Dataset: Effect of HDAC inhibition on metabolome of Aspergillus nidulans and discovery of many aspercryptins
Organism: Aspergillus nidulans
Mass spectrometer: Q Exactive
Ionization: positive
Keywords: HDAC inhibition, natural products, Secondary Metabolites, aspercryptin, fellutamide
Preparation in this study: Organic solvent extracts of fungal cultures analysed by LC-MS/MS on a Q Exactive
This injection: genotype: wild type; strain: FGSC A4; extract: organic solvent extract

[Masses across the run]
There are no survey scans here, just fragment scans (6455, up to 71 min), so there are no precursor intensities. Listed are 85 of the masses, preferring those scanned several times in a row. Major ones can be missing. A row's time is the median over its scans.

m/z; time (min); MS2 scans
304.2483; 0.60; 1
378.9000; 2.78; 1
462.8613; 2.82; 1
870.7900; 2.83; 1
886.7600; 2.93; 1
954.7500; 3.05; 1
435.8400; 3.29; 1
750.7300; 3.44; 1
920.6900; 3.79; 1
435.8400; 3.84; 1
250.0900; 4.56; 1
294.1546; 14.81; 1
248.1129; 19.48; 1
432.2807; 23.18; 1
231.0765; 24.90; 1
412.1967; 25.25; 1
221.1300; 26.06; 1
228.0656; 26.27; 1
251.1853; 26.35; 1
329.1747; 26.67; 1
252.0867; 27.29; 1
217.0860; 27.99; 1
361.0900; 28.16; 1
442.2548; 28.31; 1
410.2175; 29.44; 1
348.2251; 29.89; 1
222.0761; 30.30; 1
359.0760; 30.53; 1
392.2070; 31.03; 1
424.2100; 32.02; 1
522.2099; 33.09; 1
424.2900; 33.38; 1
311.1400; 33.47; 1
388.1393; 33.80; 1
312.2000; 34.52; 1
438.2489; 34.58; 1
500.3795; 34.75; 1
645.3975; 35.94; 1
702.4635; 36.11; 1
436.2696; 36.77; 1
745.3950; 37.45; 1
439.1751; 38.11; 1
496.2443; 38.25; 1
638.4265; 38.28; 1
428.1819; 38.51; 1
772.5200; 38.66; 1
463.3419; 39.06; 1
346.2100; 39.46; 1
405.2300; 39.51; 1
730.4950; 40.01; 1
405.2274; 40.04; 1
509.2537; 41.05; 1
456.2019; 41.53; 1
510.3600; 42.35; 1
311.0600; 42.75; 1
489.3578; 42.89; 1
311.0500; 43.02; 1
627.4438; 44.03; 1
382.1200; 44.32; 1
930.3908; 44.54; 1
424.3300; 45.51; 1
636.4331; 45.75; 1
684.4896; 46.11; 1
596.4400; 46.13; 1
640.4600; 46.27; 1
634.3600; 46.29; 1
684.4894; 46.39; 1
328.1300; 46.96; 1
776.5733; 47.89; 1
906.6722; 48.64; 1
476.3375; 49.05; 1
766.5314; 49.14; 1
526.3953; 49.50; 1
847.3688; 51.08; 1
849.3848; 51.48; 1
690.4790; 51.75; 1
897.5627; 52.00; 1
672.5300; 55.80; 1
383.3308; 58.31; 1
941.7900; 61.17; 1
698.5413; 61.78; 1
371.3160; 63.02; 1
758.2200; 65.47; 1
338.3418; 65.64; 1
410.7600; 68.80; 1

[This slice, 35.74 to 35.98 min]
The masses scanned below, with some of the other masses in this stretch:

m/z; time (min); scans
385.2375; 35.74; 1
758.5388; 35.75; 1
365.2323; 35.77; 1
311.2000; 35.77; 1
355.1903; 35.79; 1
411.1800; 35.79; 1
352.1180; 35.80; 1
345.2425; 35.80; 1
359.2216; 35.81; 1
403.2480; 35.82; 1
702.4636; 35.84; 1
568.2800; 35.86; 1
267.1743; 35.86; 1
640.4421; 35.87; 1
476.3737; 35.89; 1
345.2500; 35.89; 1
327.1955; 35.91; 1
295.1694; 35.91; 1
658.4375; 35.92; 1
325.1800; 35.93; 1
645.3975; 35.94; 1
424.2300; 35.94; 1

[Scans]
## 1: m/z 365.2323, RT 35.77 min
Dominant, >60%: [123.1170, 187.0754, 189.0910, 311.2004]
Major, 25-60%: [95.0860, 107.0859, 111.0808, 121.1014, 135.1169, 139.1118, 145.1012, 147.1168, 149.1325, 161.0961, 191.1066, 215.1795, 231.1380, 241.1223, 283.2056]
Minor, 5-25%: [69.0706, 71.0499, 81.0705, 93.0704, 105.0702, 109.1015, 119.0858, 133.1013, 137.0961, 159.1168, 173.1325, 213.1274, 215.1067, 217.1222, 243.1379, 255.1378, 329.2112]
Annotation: Ion C21H33O5+, likely [M+H]+ of C21H32O5; structure open. Estimated probability 0.96.
Assigned peaks: 329.2112 C21H29O3+ (2 H2O lost) | 311.2004 C21H27O2+ (3 H2O lost) | 283.2056 C20H27O+ | 231.1380 C15H19O2+ | 217.1222 C14H17O2+ | 215.1795 C16H23+ | 191.1066 C12H15O2+ | 189.0910 C12H13O2+ | 187.0754 C12H11O2+ | 173.1325 C13H17+ | 161.0961 C11H13O+ | 159.1168 C12H15+ | 149.1325 C11H17+ | 147.1168 C11H15+ | 145.1012 C11H13+ | 139.1118 C9H15O+ | 137.0961 C9H13O+ | 135.1169 C10H15+ | 133.1013 C10H13+ | 123.1170 C9H15+ | 121.1014 C9H13+ | 119.0858 C9H11+ | 111.0808 C7H11O+ | 109.1015 C8H13+ | 107.0859 C8H11+ | 105.0702 C8H9+ | 95.0860 C7H11+ | 93.0704 C7H9+ | 81.0705 C6H9+ | 71.0499 C4H7O+ | 69.0706 C5H9+

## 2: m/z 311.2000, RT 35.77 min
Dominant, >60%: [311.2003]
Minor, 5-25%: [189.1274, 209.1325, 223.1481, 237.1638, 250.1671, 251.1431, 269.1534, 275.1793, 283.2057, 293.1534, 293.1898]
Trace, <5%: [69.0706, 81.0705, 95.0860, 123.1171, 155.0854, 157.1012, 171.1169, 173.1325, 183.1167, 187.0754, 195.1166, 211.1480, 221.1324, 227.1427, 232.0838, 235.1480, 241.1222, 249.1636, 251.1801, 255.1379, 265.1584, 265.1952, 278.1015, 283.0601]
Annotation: Ion formula probably C21H27O2+. Estimated probability 0.86.
Assigned peaks: 311.2003 C21H27O2+ precursor | 293.1898 C21H25O+ (H2O lost) | 283.2057 C20H27O+ (CO lost) | 275.1793 C21H23+ (2 H2O lost) | 269.1534 C18H21O2+ (C3H6 lost) | 265.1952 C20H25+ (CH2O2 lost) | 265.1584 C19H21O+ (C2H6O lost) | 255.1379 C17H19O2+ (C4H8 lost) | 251.1801 C19H23+ (C2H4O2 lost) | 251.1431 C18H19O+ (C3H8O lost) | 249.1636 C19H21+ (C2H6O2 lost) | 241.1222 C16H17O2+ (C5H10 lost) | 237.1638 C18H21+ (C3H6O2 lost) | 235.1480 C18H19+ (C3H8O2 lost) | 227.1427 C16H19O+ (C5H8O lost) | 223.1481 C17H19+ (C4H8O2 lost) | 221.1324 C17H17+ (C4H10O2 lost) | 211.1480 C16H19+ | 209.1325 C16H17+ | 195.1166 C15H15+ | 189.1274 C13H17O+ | 187.0754 C12H11O2+ | 183.1167 C14H15+ | 173.1325 C13H17+ | 171.1169 C13H15+ | 157.1012 C12H13+ | 155.0854 C12H11+ | 123.1171 C9H15+ | 95.0860 C7H11+ | 81.0705 C6H9+ | 69.0706 C5H9+

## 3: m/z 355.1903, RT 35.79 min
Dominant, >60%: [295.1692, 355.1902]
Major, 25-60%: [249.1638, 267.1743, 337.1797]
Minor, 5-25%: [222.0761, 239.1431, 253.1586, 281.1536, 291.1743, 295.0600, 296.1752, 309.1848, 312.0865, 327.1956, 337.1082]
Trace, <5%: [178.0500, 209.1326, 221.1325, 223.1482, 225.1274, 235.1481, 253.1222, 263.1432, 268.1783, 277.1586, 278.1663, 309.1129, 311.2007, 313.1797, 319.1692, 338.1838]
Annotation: Ion formula C22H27O4+; adduct and structure open. Estimated probability 1.00.
Assigned peaks: 355.1902 C22H27O4+ precursor | 337.1797 C22H25O3+ (H2O lost) | 327.1956 C21H27O3+ (CO lost) | 309.1848 C21H25O2+ (CH2O2 lost) | 295.1692 C20H23O2+ (C2H4O2 lost) | 291.1743 C21H23O+ (CH2O2 + H2O lost) | 281.1536 C19H21O2+ (C3H6O2 lost) | 277.1586 C20H21O+ (C2H6O3 lost) | 267.1743 C19H23O+ (C3H4O3 lost) | 253.1586 C18H21O+ | 249.1638 C19H21+ | 239.1431 C17H19O+

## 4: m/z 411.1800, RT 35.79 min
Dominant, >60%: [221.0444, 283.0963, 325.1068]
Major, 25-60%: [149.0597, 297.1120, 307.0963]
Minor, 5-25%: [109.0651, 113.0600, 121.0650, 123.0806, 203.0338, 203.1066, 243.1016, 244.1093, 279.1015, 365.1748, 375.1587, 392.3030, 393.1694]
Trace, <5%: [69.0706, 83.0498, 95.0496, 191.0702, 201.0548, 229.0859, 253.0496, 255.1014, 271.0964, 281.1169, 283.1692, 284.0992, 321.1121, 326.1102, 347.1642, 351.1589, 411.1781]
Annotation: Ion formula C24H27O6+; adduct and structure open. Estimated probability 0.99.
Assigned peaks: 411.1781 C24H27O6+ precursor | 393.1694 C24H25O5+ (H2O lost) | 375.1587 C24H23O4+ (2 H2O lost) | 365.1748 C23H25O4+ (CH2O2 lost) | 325.1068 C19H17O5+ (C5H10O lost) | 307.0963 C19H15O4+ | 297.1120 C18H17O4+ | 283.0963 C17H15O4+ | 279.1015 C18H15O3+ | 243.1016 C15H15O3+ | 229.0859 C14H13O3+ | 221.0444 C11H9O5+ | 203.1066 C13H15O2+ | 203.0338 C11H7O4+ | 191.0702 C11H11O3+ | 149.0597 C9H9O2+ | 123.0806 C8H11O+ | 121.0650 C8H9O+ | 113.0600 C6H9O2+ | 109.0651 C7H9O+ | 69.0706 C5H9+

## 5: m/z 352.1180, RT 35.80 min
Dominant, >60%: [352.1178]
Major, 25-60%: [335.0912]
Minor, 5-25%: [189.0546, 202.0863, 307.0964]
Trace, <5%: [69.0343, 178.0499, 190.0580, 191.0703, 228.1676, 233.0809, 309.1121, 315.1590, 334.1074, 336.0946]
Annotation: Ion formula C20H18NO5+; adduct and structure open. Estimated probability 0.94.
Assigned peaks: 352.1178 C20H18NO5+ precursor | 335.0912 C20H15O5+ (NH3 lost) | 334.1074 C20H16NO4+ (H2O lost) | 309.1121 C19H17O4+ (HNCO lost) | 307.0964 C19H15O4+ (CH3NO lost) | 233.0809 C13H13O4+ | 202.0863 C12H12NO2+ | 191.0703 C11H11O3+ | 189.0546 C11H9O3+ | 178.0499 C9H8NO3+ | 69.0343 C4H5O+

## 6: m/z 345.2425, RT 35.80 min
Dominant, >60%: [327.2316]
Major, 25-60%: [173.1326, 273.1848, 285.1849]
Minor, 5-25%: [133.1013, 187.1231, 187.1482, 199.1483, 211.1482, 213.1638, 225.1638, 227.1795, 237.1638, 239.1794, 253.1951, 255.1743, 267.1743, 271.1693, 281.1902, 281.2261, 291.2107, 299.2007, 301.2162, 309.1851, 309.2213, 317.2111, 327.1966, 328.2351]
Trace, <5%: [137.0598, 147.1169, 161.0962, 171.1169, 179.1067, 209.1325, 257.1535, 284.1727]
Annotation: Ion formula C22H33O3+; adduct and structure open. Estimated probability 1.00.
Assigned peaks: 327.2316 C22H31O2+ (H2O lost) | 317.2111 C20H29O3+ (C2H4 lost) | 309.2213 C22H29O+ (2 H2O lost) | 301.2162 C20H29O2+ (C2H4O lost) | 299.2007 C20H27O2+ (C2H6O lost) | 291.2107 C22H27+ (3 H2O lost) | 285.1849 C19H25O2+ (C3H8O lost) | 281.2261 C21H29+ (CH2O2 + H2O lost) | 281.1902 C20H25O+ | 273.1848 C18H25O2+ (C4H8O lost) | 271.1693 C18H23O2+ (C4H10O lost) | 267.1743 C19H23O+ | 257.1535 C17H21O2+ (C5H12O lost) | 255.1743 C18H23O+ (C4H10O2 lost) | 253.1951 C19H25+ (C3H8O3 lost) | 239.1794 C18H23+ | 227.1795 C17H23+ | 225.1638 C17H21+ | 213.1638 C16H21+ | 211.1482 C16H19+ | 199.1483 C15H19+ | 187.1482 C14H19+ | 179.1067 C11H15O2+ | 173.1326 C13H17+ | 171.1169 C13H15+ | 161.0962 C11H13O+ | 147.1169 C11H15+ | 137.0598 C8H9O2+ | 133.1013 C10H13+

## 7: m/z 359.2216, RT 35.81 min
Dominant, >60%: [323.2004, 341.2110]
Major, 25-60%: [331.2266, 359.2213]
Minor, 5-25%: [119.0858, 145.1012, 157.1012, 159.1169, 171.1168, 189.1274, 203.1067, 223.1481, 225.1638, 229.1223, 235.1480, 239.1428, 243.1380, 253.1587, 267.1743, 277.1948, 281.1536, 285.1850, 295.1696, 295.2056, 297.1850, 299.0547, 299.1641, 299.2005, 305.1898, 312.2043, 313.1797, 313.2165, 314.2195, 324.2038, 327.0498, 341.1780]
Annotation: Ion formula C22H31O4+; adduct and structure open. Estimated probability 1.00.
Assigned peaks: 359.2213 C22H31O4+ precursor | 341.2110 C22H29O3+ (H2O lost) | 331.2266 C21H31O3+ (CO lost) | 323.2004 C22H27O2+ (2 H2O lost) | 313.2165 C21H29O2+ (CH2O2 lost) | 313.1797 C20H25O3+ (C2H6O lost) | 305.1898 C22H25O+ (3 H2O lost) | 299.2005 C20H27O2+ (C2H4O2 lost) | 299.1641 C19H23O3+ (C3H8O lost) | 297.1850 C20H25O2+ (C2H6O2 lost) | 295.2056 C21H27O+ (CH2O2 + H2O lost) | 295.1696 C20H23O2+ | 285.1850 C19H25O2+ (C3H6O2 lost) | 281.1536 C19H21O2+ | 277.1948 C21H25+ | 267.1743 C19H23O+ (C3H8O3 lost) | 253.1587 C18H21O+ | 243.1380 C16H19O2+ | 239.1428 C17H19O+ | 229.1223 C15H17O2+ | 225.1638 C17H21+ | 223.1481 C17H19+ | 203.1067 C13H15O2+ | 189.1274 C13H17O+ | 171.1168 C13H15+ | 159.1169 C12H15+ | 157.1012 C12H13+ | 145.1012 C11H13+ | 119.0858 C9H11+

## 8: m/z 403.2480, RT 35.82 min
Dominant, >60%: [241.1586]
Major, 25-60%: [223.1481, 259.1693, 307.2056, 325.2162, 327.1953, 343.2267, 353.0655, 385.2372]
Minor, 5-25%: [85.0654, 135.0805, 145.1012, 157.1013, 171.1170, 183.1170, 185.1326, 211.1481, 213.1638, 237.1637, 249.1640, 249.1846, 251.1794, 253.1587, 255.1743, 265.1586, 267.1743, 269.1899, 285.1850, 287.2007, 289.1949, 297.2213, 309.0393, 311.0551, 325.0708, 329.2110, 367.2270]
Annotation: Ion formula C24H35O5+; adduct and structure open. Estimated probability 1.00.
Assigned peaks: 385.2372 C24H33O4+ (H2O lost) | 367.2270 C24H31O3+ (2 H2O lost) | 343.2267 C22H31O3+ (C2H4O2 lost) | 329.2110 C21H29O3+ (C3H6O2 lost) | 327.1953 C21H27O3+ (C3H8O2 lost) | 325.2162 C22H29O2+ (C2H6O3 lost) | 307.2056 C22H27O+ | 297.2213 C21H29O+ | 289.1949 C22H25+ | 287.2007 C19H27O2+ | 285.1850 C19H25O2+ | 269.1899 C19H25O+ | 267.1743 C19H23O+ | 259.1693 C17H23O2+ | 255.1743 C18H23O+ | 253.1587 C18H21O+ | 251.1794 C19H23+ | 249.1846 C16H25O2+ | 241.1586 C17H21O+ | 237.1637 C18H21+ | 223.1481 C17H19+ | 213.1638 C16H21+ | 211.1481 C16H19+ | 185.1326 C14H17+ | 183.1170 C14H15+ | 171.1170 C13H15+ | 157.1013 C12H13+ | 145.1012 C11H13+ | 135.0805 C9H11O+ | 85.0654 C5H9O+

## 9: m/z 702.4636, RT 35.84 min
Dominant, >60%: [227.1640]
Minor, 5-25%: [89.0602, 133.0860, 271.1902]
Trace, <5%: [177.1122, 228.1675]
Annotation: Ion C33H68NO14+, likely [M+NH4]+ of C33H64O14; structure open. Estimated probability 0.98.
Assigned peaks: 271.1902 C15H27O4+ | 227.1640 C13H23O3+ | 177.1122 C8H17O4+ | 133.0860 C6H13O3+ | 89.0602 C4H9O2+

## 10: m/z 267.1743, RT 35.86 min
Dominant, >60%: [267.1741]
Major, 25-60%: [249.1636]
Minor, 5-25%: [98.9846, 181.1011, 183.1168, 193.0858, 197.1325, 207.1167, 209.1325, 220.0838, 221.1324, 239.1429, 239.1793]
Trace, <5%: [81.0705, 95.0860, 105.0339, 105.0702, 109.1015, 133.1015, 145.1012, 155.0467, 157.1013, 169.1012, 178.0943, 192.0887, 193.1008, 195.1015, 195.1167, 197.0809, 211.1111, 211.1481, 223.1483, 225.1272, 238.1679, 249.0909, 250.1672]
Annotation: Ion formula C19H23O+; adduct and structure open. Estimated probability 0.99.
Assigned peaks: 267.1741 C19H23O+ precursor | 249.1636 C19H21+ (H2O lost) | 239.1793 C18H23+ (CO lost) | 239.1429 C17H19O+ (C2H4 lost) | 225.1272 C16H17O+ (C3H6 lost) | 223.1483 C17H19+ (C2H4O lost) | 221.1324 C17H17+ (C2H6O lost) | 211.1481 C16H19+ (C3H4O lost) | 209.1325 C16H17+ (C3H6O lost) | 207.1167 C16H15+ (C3H8O lost) | 197.1325 C15H17+ (C4H6O lost) | 195.1167 C15H15+ (C4H8O lost) | 193.1008 C15H13+ (C4H10O lost) | 183.1168 C14H15+ (C5H8O lost) | 181.1011 C14H13+ (C5H10O lost) | 169.1012 C13H13+ (C6H10O lost) | 157.1013 C12H13+ | 145.1012 C11H13+ | 133.1015 C10H13+ | 109.1015 C8H13+ | 105.0702 C8H9+ | 105.0339 C7H5O+ | 95.0860 C7H11+ | 81.0705 C6H9+

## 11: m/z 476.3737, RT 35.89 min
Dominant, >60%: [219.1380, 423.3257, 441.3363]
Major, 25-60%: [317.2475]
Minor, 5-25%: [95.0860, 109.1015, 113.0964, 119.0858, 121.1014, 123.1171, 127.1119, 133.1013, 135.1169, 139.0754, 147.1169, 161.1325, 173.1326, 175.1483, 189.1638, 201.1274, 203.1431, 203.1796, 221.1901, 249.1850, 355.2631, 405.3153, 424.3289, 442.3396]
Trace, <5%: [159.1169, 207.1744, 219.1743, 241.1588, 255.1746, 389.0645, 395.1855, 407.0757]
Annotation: Ion C29H50NO4+, likely [M+NH4]+ of C29H46O4; structure open. Estimated probability 0.99.
Assigned peaks: 441.3363 C29H45O3+ (H2O + NH3 lost) | 423.3257 C29H43O2+ (2 H2O + NH3 lost) | 405.3153 C29H41O+ | 317.2475 C21H33O2+ | 255.1746 C18H23O+ | 249.1850 C16H25O2+ | 241.1588 C17H21O+ | 221.1901 C15H25O+ | 219.1743 C15H23O+ | 219.1380 C14H19O2+ | 207.1744 C14H23O+ | 203.1796 C15H23+ | 203.1431 C14H19O+ | 201.1274 C14H17O+ | 189.1638 C14H21+ | 175.1483 C13H19+ | 173.1326 C13H17+ | 161.1325 C12H17+ | 159.1169 C12H15+ | 147.1169 C11H15+ | 139.0754 C8H11O2+ | 135.1169 C10H15+ | 133.1013 C10H13+ | 127.1119 C8H15O+ | 123.1171 C9H15+ | 121.1014 C9H13+ | 119.0858 C9H11+ | 113.0964 C7H13O+ | 109.1015 C8H13+ | 95.0860 C7H11+

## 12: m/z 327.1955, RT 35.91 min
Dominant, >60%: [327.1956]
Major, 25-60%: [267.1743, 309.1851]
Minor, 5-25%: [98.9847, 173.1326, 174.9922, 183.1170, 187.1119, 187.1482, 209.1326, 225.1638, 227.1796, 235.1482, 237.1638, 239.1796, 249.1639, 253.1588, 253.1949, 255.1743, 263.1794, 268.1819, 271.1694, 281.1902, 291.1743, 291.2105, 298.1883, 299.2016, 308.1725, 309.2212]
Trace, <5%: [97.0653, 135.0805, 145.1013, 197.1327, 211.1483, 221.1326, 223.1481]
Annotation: Ion formula C21H27O3+; adduct and structure open. Estimated probability 0.99.
Assigned peaks: 327.1956 C21H27O3+ precursor | 309.1851 C21H25O2+ (H2O lost) | 299.2016 C20H27O2+ (CO lost) | 291.1743 C21H23O+ (2 H2O lost) | 281.1902 C20H25O+ (CH2O2 lost) | 271.1694 C18H23O2+ (C3H4O lost) | 268.1819 C19H24O+• | 267.1743 C19H23O+ (C2H4O2 lost) | 263.1794 C20H23+ (CH2O2 + H2O lost) | 255.1743 C18H23O+ (C3H4O2 lost) | 253.1949 C19H25+ (C2H2O3 lost) | 253.1588 C18H21O+ (C3H6O2 lost) | 249.1639 C19H21+ (C2H6O3 lost) | 239.1796 C18H23+ (C3H4O3 lost) | 237.1638 C18H21+ (C3H6O3 lost) | 235.1482 C18H19+ (C3H8O3 lost) | 227.1796 C17H23+ | 225.1638 C17H21+ | 223.1481 C17H19+ | 221.1326 C17H17+ | 211.1483 C16H19+ | 209.1326 C16H17+ | 197.1327 C15H17+ | 187.1482 C14H19+ | 187.1119 C13H15O+ | 183.1170 C14H15+ | 173.1326 C13H17+ | 145.1013 C11H13+ | 135.0805 C9H11O+ | 97.0653 C6H9O+

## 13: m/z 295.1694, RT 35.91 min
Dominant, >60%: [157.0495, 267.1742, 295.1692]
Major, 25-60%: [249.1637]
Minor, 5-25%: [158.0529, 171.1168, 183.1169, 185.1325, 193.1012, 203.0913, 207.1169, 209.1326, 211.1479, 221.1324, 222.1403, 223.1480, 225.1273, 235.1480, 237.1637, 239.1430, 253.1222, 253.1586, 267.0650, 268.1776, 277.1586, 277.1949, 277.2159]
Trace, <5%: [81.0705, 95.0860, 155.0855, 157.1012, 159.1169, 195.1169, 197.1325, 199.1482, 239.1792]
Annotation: Ion formula C20H23O2+; adduct and structure open. Estimated probability 0.99.
Assigned peaks: 295.1692 C20H23O2+ precursor | 277.1586 C20H21O+ (H2O lost) | 267.1742 C19H23O+ (CO lost) | 253.1586 C18H21O+ (C2H2O lost) | 253.1222 C17H17O2+ (C3H6 lost) | 249.1637 C19H21+ (CH2O2 lost) | 239.1430 C17H19O+ (C3H4O lost) | 237.1637 C18H21+ (C2H2O2 lost) | 235.1480 C18H19+ (C2H4O2 lost) | 225.1273 C16H17O+ (C4H6O lost) | 223.1480 C17H19+ (C3H4O2 lost) | 221.1324 C17H17+ (C3H6O2 lost) | 211.1479 C16H19+ (C4H4O2 lost) | 209.1326 C16H17+ (C4H6O2 lost) | 207.1169 C16H15+ (C4H8O2 lost) | 193.1012 C15H13+ | 185.1325 C14H17+ | 183.1169 C14H15+ | 171.1168 C13H15+ | 157.1012 C12H13+

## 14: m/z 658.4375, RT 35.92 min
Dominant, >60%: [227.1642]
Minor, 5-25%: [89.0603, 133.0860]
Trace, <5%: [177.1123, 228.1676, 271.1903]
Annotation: Ion C31H64NO13+, likely [M+NH4]+ of C31H60O13; structure open. Estimated probability 0.98.
Structure candidates for C31H60O13 [M+NH4]+, most likely first: CC(=O)CCCCCCCCC(=O)OCCOCCOCCOCCOCCOCCOCCOCCOCCOCCO (in silico): 13% | C=C(CCCCCCCCC(=O)O)OCCOCCOCCOCCOCCOCCOCCOCCOCCOCCO (in silico): 4% | something else: 83%
Assigned peaks: 271.1903 C15H27O4+ | 227.1642 C13H23O3+ | 133.0860 C6H13O3+ | 89.0603 C4H9O2+

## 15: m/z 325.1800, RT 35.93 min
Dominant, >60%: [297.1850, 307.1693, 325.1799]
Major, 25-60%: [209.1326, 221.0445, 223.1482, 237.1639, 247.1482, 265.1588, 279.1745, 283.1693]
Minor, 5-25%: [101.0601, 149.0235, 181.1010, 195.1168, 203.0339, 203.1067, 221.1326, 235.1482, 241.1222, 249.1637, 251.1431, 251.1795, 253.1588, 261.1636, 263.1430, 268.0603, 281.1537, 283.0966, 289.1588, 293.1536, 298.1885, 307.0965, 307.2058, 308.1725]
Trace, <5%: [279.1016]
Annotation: Ion formula C21H25O3+; adduct and structure open. Estimated probability 0.97.
Assigned peaks: 325.1799 C21H25O3+ precursor | 307.1693 C21H23O2+ (H2O lost) | 297.1850 C20H25O2+ (CO lost) | 293.1536 C20H21O2+ (CH4O lost) | 289.1588 C21H21O+ (2 H2O lost) | 283.1693 C19H23O2+ (C2H2O lost) | 281.1537 C19H21O2+ (C2H4O lost) | 279.1745 C20H23O+ (CH2O2 lost) | 265.1588 C19H21O+ (C2H4O2 lost) | 263.1430 C19H19O+ (C2H6O2 lost) | 261.1636 C20H21+ (CH2O2 + H2O lost) | 253.1588 C18H21O+ (C3H4O2 lost) | 251.1795 C19H23+ (C2H2O3 lost) | 251.1431 C18H19O+ (C3H6O2 lost) | 249.1637 C19H21+ (C2H4O3 lost) | 247.1482 C19H19+ (C2H6O3 lost) | 241.1222 C16H17O2+ (C5H8O lost) | 237.1639 C18H21+ (C3H4O3 lost) | 235.1482 C18H19+ (C3H6O3 lost) | 223.1482 C17H19+ | 221.1326 C17H17+ | 209.1326 C16H17+ | 203.1067 C13H15O2+ | 195.1168 C15H15+ | 181.1010 C14H13+ | 149.0235 C8H5O3+ | 101.0601 C5H9O2+

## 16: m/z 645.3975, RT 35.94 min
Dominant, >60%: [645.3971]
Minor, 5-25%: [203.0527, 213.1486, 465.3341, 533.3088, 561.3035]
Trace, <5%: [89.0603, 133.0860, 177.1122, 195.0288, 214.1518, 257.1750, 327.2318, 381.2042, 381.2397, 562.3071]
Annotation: Ion C35H58NaO9+, likely [M+Na]+ of C35H58O9; structure open. Estimated probability 0.98.
Assigned peaks: 645.3971 C35H58NaO9+ precursor | 561.3035 C29H46NaO9+ (C6H12 lost) | 533.3088 C28H46NaO8+ | 465.3341 C29H46NaO3+ | 381.2397 C23H34NaO3+ | 381.2042 C22H30NaO4+ | 257.1750 C14H25O4+ | 213.1486 C12H21O3+ | 203.0527 C6H12NaO6+

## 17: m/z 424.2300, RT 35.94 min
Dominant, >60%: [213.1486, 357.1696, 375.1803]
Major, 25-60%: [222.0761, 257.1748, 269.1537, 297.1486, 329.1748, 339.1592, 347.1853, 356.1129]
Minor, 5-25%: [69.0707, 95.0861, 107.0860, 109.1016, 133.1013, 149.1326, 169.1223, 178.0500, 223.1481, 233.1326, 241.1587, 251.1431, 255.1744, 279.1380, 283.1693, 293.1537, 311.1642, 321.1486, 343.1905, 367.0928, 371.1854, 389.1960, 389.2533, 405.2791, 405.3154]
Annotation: Small ions: 149.1326 C11H17+, 133.1013 C10H13+, 109.1016 C8H13+, 107.0860 C8H11+, 95.0861 C7H11+, 69.0707 C5H9+.

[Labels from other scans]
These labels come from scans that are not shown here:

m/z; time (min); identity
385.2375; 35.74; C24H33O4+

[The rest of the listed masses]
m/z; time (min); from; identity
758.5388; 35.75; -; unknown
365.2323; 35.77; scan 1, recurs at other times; probably C21H32O5 [M+H]+ (perhaps background, or a peak's tail)
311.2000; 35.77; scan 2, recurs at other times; tentatively C21H27O2+ (perhaps background, or a peak's tail)
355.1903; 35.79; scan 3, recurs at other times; C22H27O4+ (perhaps background, or a peak's tail)
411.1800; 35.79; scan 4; C24H27O6+
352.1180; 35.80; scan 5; C20H18NO5+
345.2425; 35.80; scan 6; C22H33O3+
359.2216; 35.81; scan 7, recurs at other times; C22H31O4+ (perhaps background, or a peak's tail)
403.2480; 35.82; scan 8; C24H35O5+
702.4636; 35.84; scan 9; probably C33H64O14 [M+NH4]+
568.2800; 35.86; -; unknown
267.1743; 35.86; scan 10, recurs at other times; C19H23O+ (perhaps background, or a peak's tail)
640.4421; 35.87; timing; probably [M+NH4]+ of the molecule that gives 645.3975 (C35H58O9)
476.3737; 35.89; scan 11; probably C29H46O4 [M+NH4]+
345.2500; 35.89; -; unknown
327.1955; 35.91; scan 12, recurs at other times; C21H27O3+ (perhaps background, or a peak's tail)
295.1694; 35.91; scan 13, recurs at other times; C20H23O2+ (perhaps background, or a peak's tail)
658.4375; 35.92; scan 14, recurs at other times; probably C31H60O13 [M+NH4]+ (perhaps background, or a peak's tail)
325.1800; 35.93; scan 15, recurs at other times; C21H25O3+ (perhaps background, or a peak's tail)
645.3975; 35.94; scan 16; probably C35H58O9 [M+Na]+
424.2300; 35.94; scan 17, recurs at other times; unknown (perhaps background, or a peak's tail)

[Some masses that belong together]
- At 35.94 min, 2 masses probably come from one molecule, C35H58O9: 645.3975 [M+Na]+ and 640.4421 [M+NH4]+.